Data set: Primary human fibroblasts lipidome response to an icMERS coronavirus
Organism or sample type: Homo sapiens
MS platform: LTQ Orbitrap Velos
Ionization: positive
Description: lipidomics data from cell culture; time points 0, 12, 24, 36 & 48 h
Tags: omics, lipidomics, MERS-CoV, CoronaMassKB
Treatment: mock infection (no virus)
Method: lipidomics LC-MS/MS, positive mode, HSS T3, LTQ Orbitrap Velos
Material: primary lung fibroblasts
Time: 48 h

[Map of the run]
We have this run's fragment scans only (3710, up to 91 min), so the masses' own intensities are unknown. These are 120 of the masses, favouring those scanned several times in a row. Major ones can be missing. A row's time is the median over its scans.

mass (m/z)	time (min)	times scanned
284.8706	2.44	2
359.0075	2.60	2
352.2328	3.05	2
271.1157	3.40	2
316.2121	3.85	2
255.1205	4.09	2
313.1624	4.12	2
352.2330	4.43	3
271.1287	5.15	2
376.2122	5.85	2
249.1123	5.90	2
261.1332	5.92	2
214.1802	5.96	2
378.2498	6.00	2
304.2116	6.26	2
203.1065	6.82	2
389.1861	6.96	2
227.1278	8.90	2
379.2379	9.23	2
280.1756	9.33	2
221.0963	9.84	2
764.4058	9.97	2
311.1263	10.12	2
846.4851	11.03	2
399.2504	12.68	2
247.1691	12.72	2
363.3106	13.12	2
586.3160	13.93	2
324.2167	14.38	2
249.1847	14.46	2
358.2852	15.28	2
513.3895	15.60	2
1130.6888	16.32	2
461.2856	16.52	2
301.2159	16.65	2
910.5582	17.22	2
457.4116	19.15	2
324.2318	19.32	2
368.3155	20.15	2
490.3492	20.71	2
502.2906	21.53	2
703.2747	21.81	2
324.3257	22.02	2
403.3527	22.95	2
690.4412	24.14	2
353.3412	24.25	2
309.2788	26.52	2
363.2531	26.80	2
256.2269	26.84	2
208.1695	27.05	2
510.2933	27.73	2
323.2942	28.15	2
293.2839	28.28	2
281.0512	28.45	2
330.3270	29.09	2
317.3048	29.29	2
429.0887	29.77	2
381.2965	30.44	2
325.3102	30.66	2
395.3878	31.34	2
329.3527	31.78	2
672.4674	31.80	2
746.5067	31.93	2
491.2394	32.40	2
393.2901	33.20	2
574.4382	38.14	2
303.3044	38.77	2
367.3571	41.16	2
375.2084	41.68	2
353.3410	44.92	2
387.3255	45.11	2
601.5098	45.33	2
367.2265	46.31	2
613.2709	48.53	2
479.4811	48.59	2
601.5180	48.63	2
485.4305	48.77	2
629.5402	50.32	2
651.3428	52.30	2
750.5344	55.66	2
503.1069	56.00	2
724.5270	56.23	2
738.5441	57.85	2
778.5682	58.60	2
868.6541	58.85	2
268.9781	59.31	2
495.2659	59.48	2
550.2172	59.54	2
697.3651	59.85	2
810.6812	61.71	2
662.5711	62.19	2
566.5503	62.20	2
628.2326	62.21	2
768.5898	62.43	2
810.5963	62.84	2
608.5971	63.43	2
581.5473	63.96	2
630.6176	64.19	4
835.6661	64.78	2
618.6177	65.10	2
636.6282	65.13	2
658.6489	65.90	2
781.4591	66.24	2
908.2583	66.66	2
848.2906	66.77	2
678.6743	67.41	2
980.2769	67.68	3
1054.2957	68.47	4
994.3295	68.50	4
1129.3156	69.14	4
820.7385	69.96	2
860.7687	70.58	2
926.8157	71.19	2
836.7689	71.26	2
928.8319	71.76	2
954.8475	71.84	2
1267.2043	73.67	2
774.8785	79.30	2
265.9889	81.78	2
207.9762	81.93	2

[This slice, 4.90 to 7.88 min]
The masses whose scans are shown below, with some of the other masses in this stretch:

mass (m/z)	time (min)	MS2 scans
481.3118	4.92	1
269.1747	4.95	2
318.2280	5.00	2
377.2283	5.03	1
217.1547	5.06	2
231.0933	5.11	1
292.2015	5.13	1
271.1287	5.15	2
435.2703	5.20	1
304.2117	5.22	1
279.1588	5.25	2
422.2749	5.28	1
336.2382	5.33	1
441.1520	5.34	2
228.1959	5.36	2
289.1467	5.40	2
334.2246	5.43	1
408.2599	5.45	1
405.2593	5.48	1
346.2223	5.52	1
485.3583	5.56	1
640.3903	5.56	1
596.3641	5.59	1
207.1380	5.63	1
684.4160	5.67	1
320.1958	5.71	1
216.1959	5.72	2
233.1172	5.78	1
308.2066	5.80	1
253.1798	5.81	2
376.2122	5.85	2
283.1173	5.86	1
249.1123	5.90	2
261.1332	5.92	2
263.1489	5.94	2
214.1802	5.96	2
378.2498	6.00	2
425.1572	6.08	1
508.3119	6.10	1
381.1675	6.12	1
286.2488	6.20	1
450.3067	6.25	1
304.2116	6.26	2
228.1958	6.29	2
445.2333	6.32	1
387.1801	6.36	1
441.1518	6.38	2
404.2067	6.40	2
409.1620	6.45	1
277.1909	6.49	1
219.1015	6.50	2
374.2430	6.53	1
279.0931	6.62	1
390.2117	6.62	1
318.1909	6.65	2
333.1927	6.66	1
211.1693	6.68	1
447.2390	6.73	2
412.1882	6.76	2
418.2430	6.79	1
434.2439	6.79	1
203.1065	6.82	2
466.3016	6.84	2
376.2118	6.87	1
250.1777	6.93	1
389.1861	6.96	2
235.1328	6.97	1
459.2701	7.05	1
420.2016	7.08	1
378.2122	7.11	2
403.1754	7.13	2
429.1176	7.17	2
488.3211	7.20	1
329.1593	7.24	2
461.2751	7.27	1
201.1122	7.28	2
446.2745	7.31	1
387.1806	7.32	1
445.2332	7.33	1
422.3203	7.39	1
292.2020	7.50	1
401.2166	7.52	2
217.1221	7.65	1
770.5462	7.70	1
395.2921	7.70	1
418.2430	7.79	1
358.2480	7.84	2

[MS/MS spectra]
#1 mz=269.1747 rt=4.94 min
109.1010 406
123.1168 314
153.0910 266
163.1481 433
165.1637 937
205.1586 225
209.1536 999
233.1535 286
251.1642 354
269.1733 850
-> The ion is C15H25O4+. Confidence 0.99.
Assigned peaks: 109.1010: C8H13+; 123.1168: C9H15+; 153.0910: C9H13O2+; 163.1481: C12H19+; 165.1637: C12H21+; 205.1586: C14H21O+ (CH2O2 + H2O lost); 209.1536: C13H21O2+ (C2H4O2 lost); 233.1535: C15H21O2+ (2 H2O lost); 251.1642: C15H23O3+ (H2O lost); 269.1733: C15H25O4+ (precursor)

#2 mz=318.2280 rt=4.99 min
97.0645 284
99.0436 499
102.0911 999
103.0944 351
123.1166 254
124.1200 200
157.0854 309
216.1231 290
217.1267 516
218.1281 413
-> Tentative composition C16H32NO5+. The call may need more than this one scan. Confidence 0.58.
Assigned peaks: 97.0645: C6H9O+; 99.0436: C5H7O2+; 102.0911: C5H12NO+; 123.1166: C9H15+; 157.0854: C8H13O3+; 216.1231: C10H18NO4+

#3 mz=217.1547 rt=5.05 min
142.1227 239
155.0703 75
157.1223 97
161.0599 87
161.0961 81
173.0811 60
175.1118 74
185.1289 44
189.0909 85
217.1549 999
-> Tentative composition C10H21N2O3+. Confidence 0.69.
Assigned peaks: 142.1227: C8H16NO+ (C2H5NO2 lost); 157.1223: C9H17O2+ (CH4N2O lost); 185.1289: C9H17N2O2+ (CH4O lost); 217.1549: C10H21N2O3+ (precursor)

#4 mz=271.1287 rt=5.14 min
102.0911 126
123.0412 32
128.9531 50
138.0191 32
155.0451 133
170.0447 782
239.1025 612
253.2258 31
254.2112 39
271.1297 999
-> Tentative composition C12H19N2O5+. Confidence 0.65.
Assigned peaks: 102.0911: C5H12NO+; 138.0191: C6H4NO3+; 155.0451: C6H7N2O3+; 170.0447: C7H8NO4+; 239.1025: C11H15N2O4+ (CH4O lost); 271.1297: C12H19N2O5+ (precursor)

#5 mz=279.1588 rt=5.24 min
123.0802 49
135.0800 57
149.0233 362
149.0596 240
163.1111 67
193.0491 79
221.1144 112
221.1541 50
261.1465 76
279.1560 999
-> Likely formula C16H22O4 ([M+H]+, ion C16H23O4+). Confidence 0.82.
Assigned peaks: 123.0802: C8H11O+; 135.0800: C9H11O+; 149.0233: C8H5O3+; 149.0596: C9H9O2+; 163.1111: C11H15O+; 193.0491: C10H9O4+ (C6H14 lost); 221.1541: C14H21O2+ (C2H2O2 lost); 279.1560: C16H23O4+ (precursor)

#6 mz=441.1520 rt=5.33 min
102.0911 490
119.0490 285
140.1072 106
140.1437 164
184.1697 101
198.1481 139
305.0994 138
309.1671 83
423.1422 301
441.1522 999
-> Tentative composition C22H26NaO8+.

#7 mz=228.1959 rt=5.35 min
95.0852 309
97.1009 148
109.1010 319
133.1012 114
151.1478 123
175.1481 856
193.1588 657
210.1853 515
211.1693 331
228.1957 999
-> The ion is C13H26NO2+. Confidence 1.00. Likely class: Fatty Acyls.
Assigned peaks: 95.0852: C7H11+; 97.1009: C7H13+; 109.1010: C8H13+; 133.1012: C10H13+; 151.1478: C11H19+ (C2H7NO2 lost); 175.1481: C13H19+ (2 H2O + NH3 lost); 193.1588: C13H21O+ (H2O + NH3 lost); 210.1853: C13H24NO+ (H2O lost); 211.1693: C13H23O2+ (NH3 lost); 228.1957: C13H26NO2+ (precursor)

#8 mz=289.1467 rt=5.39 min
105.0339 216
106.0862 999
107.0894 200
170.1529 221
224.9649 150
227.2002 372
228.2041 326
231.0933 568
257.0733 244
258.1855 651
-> Fragments with one fitting formula: 106.0862 C4H12NO2+. No confident formula. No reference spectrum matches.

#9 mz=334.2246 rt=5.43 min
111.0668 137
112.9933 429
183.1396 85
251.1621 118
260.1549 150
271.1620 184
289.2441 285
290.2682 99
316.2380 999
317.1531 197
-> No confident formula. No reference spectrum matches.

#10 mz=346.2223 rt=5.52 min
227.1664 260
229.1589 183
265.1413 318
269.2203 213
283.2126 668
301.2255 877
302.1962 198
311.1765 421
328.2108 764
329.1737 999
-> Precursor loses H2O to 328.2108. No confident formula. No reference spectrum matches.

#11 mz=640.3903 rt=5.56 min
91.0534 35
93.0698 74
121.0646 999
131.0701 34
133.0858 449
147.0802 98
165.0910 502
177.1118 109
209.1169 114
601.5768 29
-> Likely OCCOCCOCCOCCOCCOCCOCCOCCOCCOCCOCCOCCOc1ccccc1 (C30H54O13, [M+NH4]+). Confidence 0.73.
Candidates for C30H54O13 [M+NH4]+, with the chance of each: 0.73 OCCOCCOCCOCCOCCOCCOCCOCCOCCOCCOCCOCCOc1ccccc1; 0.27 not listed
Assigned peaks: 93.0698: C7H9+; 121.0646: C8H9O+ (piece *CCOc1ccccc1); 133.0858: C6H13O3+ (piece *CCOCCOCCO); 147.0802: C10H11O+; 165.0910: C10H13O2+ (piece *CCOCCOc1ccccc1); 177.1118: C8H17O4+ (piece *CCOCCOCCOCCO); 209.1169: C12H17O3+ (piece *CCOCCOCCOc1ccccc1)

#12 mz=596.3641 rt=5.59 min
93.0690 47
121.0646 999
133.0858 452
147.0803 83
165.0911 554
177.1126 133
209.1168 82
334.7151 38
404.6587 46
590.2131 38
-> Likely OCCOCCOCCOCCOCCOCCOCCOCCOCCOCCOCCOc1ccccc1 (C28H50O12, [M+NH4]+). Confidence 0.73.
Candidates for C28H50O12 [M+NH4]+, with the chance of each: 0.73 OCCOCCOCCOCCOCCOCCOCCOCCOCCOCCOCCOc1ccccc1; 0.27 not listed
Assigned peaks: 93.0690: C7H9+; 121.0646: C8H9O+ (piece *CCOc1ccccc1); 133.0858: C6H13O3+ (piece *CCOCCOCCO); 147.0803: C10H11O+; 165.0911: C10H13O2+ (piece *CCOCCOc1ccccc1); 177.1126: C8H17O4+ (piece *CCOCCOCCOCCO); 209.1168: C12H17O3+ (piece *CCOCCOCCOc1ccccc1)

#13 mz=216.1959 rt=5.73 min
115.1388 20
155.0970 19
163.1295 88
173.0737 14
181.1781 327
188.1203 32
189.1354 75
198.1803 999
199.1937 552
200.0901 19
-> Tentative composition C12H26NO2+. Much of the strong signal is not assigned to this ion.

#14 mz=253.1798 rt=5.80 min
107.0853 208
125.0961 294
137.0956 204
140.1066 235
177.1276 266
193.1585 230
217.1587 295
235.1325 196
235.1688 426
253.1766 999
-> Precursor loses H2O to 235.1688, 2 H2O to 217.1587, C2H4O2 to 193.1585. Fragments with one fitting formula: 125.0961 C8H13O+, 107.0853 C8H11+. No confident formula. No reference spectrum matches.

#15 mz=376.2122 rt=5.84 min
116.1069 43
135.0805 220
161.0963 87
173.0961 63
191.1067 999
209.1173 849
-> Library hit: Bisphenol A (2,3-dihydroxypropyl) glycidyl ether; C21H26O5; [M+NH4]+; CC(C)(c1ccc(OCC(O)CO)cc1)c1ccc(OCC2CO2)cc1.
Assigned peaks: 135.0805: C9H11O+; 161.0963: C11H13O+; 173.0961: C12H13O+; 191.1067: C12H15O2+ (piece *C(C)(C)c1ccc(OCC2CO2)cc1); 209.1173: C12H17O3+ (piece *C(C)(C)c1ccc(OCC(O)CO)cc1)

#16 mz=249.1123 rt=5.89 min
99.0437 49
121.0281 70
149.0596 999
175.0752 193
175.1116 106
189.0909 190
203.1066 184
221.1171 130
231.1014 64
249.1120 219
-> The ion is C14H17O4+. Confidence 1.00.
Assigned peaks: 99.0437: C5H7O2+; 121.0281: C7H5O2+; 149.0596: C9H9O2+; 175.0752: C11H11O2+ (C3H6O2 lost); 175.1116: C12H15O+ (C2H2O3 lost); 189.0909: C12H13O2+ (C2H4O2 lost); 203.1066: C13H15O2+ (CH2O2 lost); 221.1171: C13H17O3+ (CO lost); 231.1014: C14H15O3+ (H2O lost); 249.1120: C14H17O4+ (precursor)

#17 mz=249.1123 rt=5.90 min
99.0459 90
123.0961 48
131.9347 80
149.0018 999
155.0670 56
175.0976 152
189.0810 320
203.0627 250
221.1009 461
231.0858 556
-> The ion is C14H17O4+. This scan alone may not settle the call. Much of the strong signal is not assigned to this ion.

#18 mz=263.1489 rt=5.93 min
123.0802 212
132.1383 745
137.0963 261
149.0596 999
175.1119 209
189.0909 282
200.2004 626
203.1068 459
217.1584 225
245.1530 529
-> Tentative composition C12H23O6+.

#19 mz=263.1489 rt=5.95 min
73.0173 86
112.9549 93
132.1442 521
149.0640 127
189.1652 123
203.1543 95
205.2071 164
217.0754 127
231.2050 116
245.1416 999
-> No confident formula. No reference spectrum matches.

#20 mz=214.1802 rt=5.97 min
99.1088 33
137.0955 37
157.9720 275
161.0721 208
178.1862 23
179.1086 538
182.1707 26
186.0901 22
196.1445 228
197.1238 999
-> The ion is C12H24NO2+. This scan alone may not settle the call. Much of the strong signal is not assigned to this ion.

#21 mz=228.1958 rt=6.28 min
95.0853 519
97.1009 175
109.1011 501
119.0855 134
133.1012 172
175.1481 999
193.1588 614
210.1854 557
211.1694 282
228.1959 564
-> The ion is C13H26NO2+. Confidence 1.00.
Assigned peaks: 95.0853: C7H11+; 97.1009: C7H13+; 109.1011: C8H13+; 119.0855: C9H11+; 133.1012: C10H13+; 175.1481: C13H19+ (2 H2O + NH3 lost); 193.1588: C13H21O+ (H2O + NH3 lost); 210.1854: C13H24NO+ (H2O lost); 211.1694: C13H23O2+ (NH3 lost); 228.1959: C13H26NO2+ (precursor)

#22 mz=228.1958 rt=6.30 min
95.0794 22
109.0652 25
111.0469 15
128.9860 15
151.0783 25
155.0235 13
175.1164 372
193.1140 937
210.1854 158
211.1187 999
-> Tentative composition C13H26NO2+. Much of the strong signal is not assigned to this ion.

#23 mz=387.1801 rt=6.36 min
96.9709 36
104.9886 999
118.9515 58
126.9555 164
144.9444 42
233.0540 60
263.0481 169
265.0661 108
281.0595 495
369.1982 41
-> Tentative composition C22H27O6+. Another ion of the same compound would help confirm this. Much of the strong signal is not assigned to this ion.

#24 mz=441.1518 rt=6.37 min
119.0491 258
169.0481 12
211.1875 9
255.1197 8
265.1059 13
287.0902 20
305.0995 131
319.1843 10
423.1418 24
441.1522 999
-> Likely formula C22H26O8 ([M+Na]+, ion C22H26NaO8+). Confidence 0.95.
Assigned peaks: 119.0491: C8H7O+; 265.1059: C14H17O5+; 287.0902: C16H15O5+; 305.0995: C14H18NaO6+; 423.1418: C22H24NaO7+ (H2O lost); 441.1522: C22H26NaO8+ (precursor)

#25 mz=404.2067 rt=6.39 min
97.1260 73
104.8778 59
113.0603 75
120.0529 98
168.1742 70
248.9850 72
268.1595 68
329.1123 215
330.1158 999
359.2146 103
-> Tentative composition C22H30NO6+. This scan alone may not settle the call.

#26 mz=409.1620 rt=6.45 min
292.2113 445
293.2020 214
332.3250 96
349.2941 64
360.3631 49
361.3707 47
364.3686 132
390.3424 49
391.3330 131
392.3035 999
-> Tentative composition C22H26NaO6+. Another ion of the same compound would help confirm this.

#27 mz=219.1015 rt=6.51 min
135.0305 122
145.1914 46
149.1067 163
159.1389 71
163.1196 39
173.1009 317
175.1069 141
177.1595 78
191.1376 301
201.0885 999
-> The ion is C13H15O3+. This scan alone may not settle the call.

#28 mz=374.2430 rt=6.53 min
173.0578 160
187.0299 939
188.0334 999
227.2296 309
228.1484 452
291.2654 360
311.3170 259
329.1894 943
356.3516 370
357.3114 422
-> No confident formula. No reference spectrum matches.

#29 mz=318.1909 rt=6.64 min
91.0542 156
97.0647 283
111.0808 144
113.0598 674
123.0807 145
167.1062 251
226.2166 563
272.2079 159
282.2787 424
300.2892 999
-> Tentative composition C15H28NO6+. The call may need more than this one scan. Confidence 0.76.
Assigned peaks: 91.0542: C7H7+; 97.0647: C6H9O+; 111.0808: C7H11O+; 113.0598: C6H9O2+; 123.0807: C8H11O+; 167.1062: C10H15O2+

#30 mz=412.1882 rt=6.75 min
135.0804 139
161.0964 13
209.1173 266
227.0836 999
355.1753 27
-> Likely CC(C)(c1ccc(OCC(O)CO)cc1)c1ccc(OCC(O)CCl)cc1 (C21H27ClO5, [M+NH4]+). Confidence 0.80.
Candidates for C21H27ClO5 [M+NH4]+, with the chance of each: 0.80 CC(C)(c1ccc(OCC(O)CO)cc1)c1ccc(OCC(O)CCl)cc1; 0.20 not listed
Assigned peaks: 135.0804: C9H11O+; 209.1173: C12H17O3+ (piece *C(C)(C)c1ccc(OCC(O)CO)cc1); 227.0836: C12H16ClO2+ (piece *C(C)(C)c1ccc(OCC(O)CCl)cc1)

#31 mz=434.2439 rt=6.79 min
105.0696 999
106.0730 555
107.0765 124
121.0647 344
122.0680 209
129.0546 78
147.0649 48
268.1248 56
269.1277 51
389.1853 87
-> Fragments with one fitting formula: 129.0546 C6H9O3+, 121.0647 C8H9O+, 105.0696 C8H9+. No confident formula. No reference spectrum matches.

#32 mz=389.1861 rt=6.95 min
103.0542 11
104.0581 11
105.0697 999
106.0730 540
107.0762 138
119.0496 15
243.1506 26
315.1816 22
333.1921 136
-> Fragments with one fitting formula: 105.0697 C8H9+. Formula candidates: C24H25N2O3+ 0.56. Top candidate: [M+H]+ of C24H24N2O3. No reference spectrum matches.

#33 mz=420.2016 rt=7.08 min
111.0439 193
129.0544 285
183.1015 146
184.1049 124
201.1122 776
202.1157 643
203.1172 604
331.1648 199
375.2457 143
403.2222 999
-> Tentative composition C22H30NO7+. Another ion of the same compound would help confirm this. Much of the strong signal is not assigned to this ion.

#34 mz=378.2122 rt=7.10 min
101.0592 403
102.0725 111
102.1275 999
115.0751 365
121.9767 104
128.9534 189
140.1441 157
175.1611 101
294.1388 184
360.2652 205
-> Fragments with one fitting formula: 115.0751 C6H11O2+, 102.1275 C6H16N+. Formula candidates: C17H32NO8+ 0.47. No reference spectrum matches.

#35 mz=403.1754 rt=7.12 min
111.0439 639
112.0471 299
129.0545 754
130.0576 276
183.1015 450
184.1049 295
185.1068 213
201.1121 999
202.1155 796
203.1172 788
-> Tentative composition C22H27O7+. This scan alone may not settle the call. Confidence 0.70.
Assigned peaks: 111.0439: C6H7O2+; 129.0545: C6H9O3+; 183.1015: C10H15O3+; 201.1121: C10H17O4+

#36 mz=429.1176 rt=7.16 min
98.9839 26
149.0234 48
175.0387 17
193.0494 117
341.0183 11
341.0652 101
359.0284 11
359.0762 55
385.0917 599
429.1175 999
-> Likely formula C22H20O9 ([M+H]+, ion C22H21O9+). Confidence 0.82.
Candidates for C22H20O9 [M+H]+, with the chance of each: 0.27 O=C1OCCOCCOC(=O)c2cccc(c2)C(=O)OCCOC(=O)c2cccc1c2; 0.27 O=C1OCCOCCOC(=O)c2ccc(cc2)C(=O)OCCOC(=O)c2ccc1cc2; 0.46 not listed
Assigned peaks: 149.0234: C8H5O3+; 193.0494: C10H9O4+; 341.0652: C18H13O7+ (C4H8O2 lost); 359.0762: C18H15O8+ (C4H6O lost); 385.0917: C20H17O8+ (C2H4O lost); 429.1175: C22H21O9+ (precursor)

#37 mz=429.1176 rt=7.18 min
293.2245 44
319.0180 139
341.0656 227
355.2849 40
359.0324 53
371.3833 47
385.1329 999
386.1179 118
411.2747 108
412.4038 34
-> The ion is C22H21O9+. This scan alone may not settle the call.

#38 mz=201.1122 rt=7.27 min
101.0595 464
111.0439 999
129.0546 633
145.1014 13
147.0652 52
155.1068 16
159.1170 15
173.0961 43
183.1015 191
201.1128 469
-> The ion is C10H17O4+. Confidence 1.00.
Assigned peaks: 101.0595: C5H9O2+; 111.0439: C6H7O2+ (C4H10O2 lost); 129.0546: C6H9O3+ (C4H8O lost); 147.0652: C6H11O4+ (C4H6 lost); 183.1015: C10H15O3+ (H2O lost); 201.1128: C10H17O4+ (precursor)

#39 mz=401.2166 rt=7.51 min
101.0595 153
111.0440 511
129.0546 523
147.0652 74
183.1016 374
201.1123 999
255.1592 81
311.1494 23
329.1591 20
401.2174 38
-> The ion is C20H33O8+. Confidence 1.00.
Assigned peaks: 101.0595: C5H9O2+; 111.0440: C6H7O2+; 129.0546: C6H9O3+; 147.0652: C6H11O4+; 183.1016: C10H15O3+; 201.1123: C10H17O4+; 255.1592: C14H23O4+; 401.2174: C20H33O8+ (precursor)

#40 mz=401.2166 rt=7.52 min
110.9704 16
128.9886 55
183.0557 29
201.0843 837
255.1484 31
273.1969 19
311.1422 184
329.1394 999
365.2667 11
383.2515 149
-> The ion is C20H33O8+. This scan alone may not settle the call. Much of the strong signal is not assigned to this ion.

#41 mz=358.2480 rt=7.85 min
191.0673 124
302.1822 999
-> The ion is C21H32N3O2+. This scan alone may not settle the call. Much of the strong signal is not assigned to this ion.

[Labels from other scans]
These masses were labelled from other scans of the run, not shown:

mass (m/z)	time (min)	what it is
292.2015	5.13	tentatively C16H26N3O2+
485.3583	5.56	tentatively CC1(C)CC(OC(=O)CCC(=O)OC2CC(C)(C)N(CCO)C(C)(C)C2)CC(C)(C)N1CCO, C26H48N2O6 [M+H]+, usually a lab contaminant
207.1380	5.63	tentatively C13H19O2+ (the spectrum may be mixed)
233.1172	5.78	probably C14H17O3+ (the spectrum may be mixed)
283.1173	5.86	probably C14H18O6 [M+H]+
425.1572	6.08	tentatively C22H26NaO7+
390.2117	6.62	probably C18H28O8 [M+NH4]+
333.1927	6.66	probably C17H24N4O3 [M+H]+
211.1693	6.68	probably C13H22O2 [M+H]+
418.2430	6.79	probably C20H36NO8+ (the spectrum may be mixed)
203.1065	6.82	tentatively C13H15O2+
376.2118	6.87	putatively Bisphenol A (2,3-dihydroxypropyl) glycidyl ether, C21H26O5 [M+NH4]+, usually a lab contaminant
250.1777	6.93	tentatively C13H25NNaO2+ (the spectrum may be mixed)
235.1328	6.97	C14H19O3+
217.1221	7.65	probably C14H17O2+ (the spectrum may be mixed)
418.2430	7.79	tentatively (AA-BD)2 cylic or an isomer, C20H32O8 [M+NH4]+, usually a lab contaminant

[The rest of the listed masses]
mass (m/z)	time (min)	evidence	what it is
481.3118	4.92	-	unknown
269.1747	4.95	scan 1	C15H25O4+
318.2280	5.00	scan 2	tentatively C16H32NO5+
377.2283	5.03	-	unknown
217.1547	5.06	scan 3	tentatively C10H21N2O3+
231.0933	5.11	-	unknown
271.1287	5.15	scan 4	tentatively C12H19N2O5+
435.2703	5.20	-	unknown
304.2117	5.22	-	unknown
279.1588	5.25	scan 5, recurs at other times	probably C16H22O4 [M+H]+ (perhaps background, or a peak's tail)
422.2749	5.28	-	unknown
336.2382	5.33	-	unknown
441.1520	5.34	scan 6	tentatively C22H26NaO8+
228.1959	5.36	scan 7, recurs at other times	C13H26NO2+ (perhaps background, or a peak's tail)
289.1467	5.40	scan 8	unknown
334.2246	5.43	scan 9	unknown
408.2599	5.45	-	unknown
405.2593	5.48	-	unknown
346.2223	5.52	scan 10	unknown
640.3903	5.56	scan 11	likely OCCOCCOCCOCCOCCOCCOCCOCCOCCOCCOCCOCCOc1ccccc1, C30H54O13 [M+NH4]+, usually a lab contaminant
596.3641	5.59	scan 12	likely OCCOCCOCCOCCOCCOCCOCCOCCOCCOCCOCCOc1ccccc1, C28H50O12 [M+NH4]+, usually a lab contaminant
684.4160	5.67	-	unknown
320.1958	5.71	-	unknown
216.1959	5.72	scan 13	tentatively C12H26NO2+ (the spectrum may be mixed)
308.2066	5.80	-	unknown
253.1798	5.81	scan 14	unknown
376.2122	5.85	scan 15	putatively Bisphenol A (2,3-dihydroxypropyl) glycidyl ether, C21H26O5 [M+NH4]+, usually a lab contaminant
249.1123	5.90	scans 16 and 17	C14H17O4+
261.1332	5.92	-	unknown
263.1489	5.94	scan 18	tentatively C12H23O6+
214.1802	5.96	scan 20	probably C12H24NO2+ (the spectrum may be mixed)
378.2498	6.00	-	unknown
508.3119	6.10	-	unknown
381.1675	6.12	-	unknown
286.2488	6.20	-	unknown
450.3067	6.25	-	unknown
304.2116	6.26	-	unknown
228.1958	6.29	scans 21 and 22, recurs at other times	C13H26NO2+ (perhaps background, or a peak's tail)
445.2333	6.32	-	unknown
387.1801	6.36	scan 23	tentatively C22H27O6+ (the spectrum may be mixed)
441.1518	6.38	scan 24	probably C22H26O8 [M+Na]+
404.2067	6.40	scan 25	tentatively C22H30NO6+
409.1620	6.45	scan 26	tentatively C22H26NaO6+
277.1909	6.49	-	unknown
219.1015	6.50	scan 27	probably C13H15O3+
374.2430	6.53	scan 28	unknown
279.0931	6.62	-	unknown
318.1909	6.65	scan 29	tentatively C15H28NO6+
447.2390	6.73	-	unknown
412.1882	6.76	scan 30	likely CC(C)(c1ccc(OCC(O)CO)cc1)c1ccc(OCC(O)CCl)cc1, C21H27ClO5 [M+NH4]+
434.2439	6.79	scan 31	unknown
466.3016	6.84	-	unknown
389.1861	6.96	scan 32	unknown
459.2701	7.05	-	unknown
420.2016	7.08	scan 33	tentatively C22H30NO7+ (the spectrum may be mixed)
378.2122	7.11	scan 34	unknown
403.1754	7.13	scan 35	tentatively C22H27O7+
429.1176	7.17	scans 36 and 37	probably C22H20O9 [M+H]+
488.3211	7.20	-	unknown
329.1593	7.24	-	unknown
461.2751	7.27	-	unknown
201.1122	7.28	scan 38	C10H17O4+
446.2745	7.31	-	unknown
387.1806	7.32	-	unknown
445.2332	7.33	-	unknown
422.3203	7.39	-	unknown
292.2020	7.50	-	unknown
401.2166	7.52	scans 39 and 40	C20H33O8+
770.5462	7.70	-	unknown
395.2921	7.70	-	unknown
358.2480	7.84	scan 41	probably C21H32N3O2+ (the spectrum may be mixed)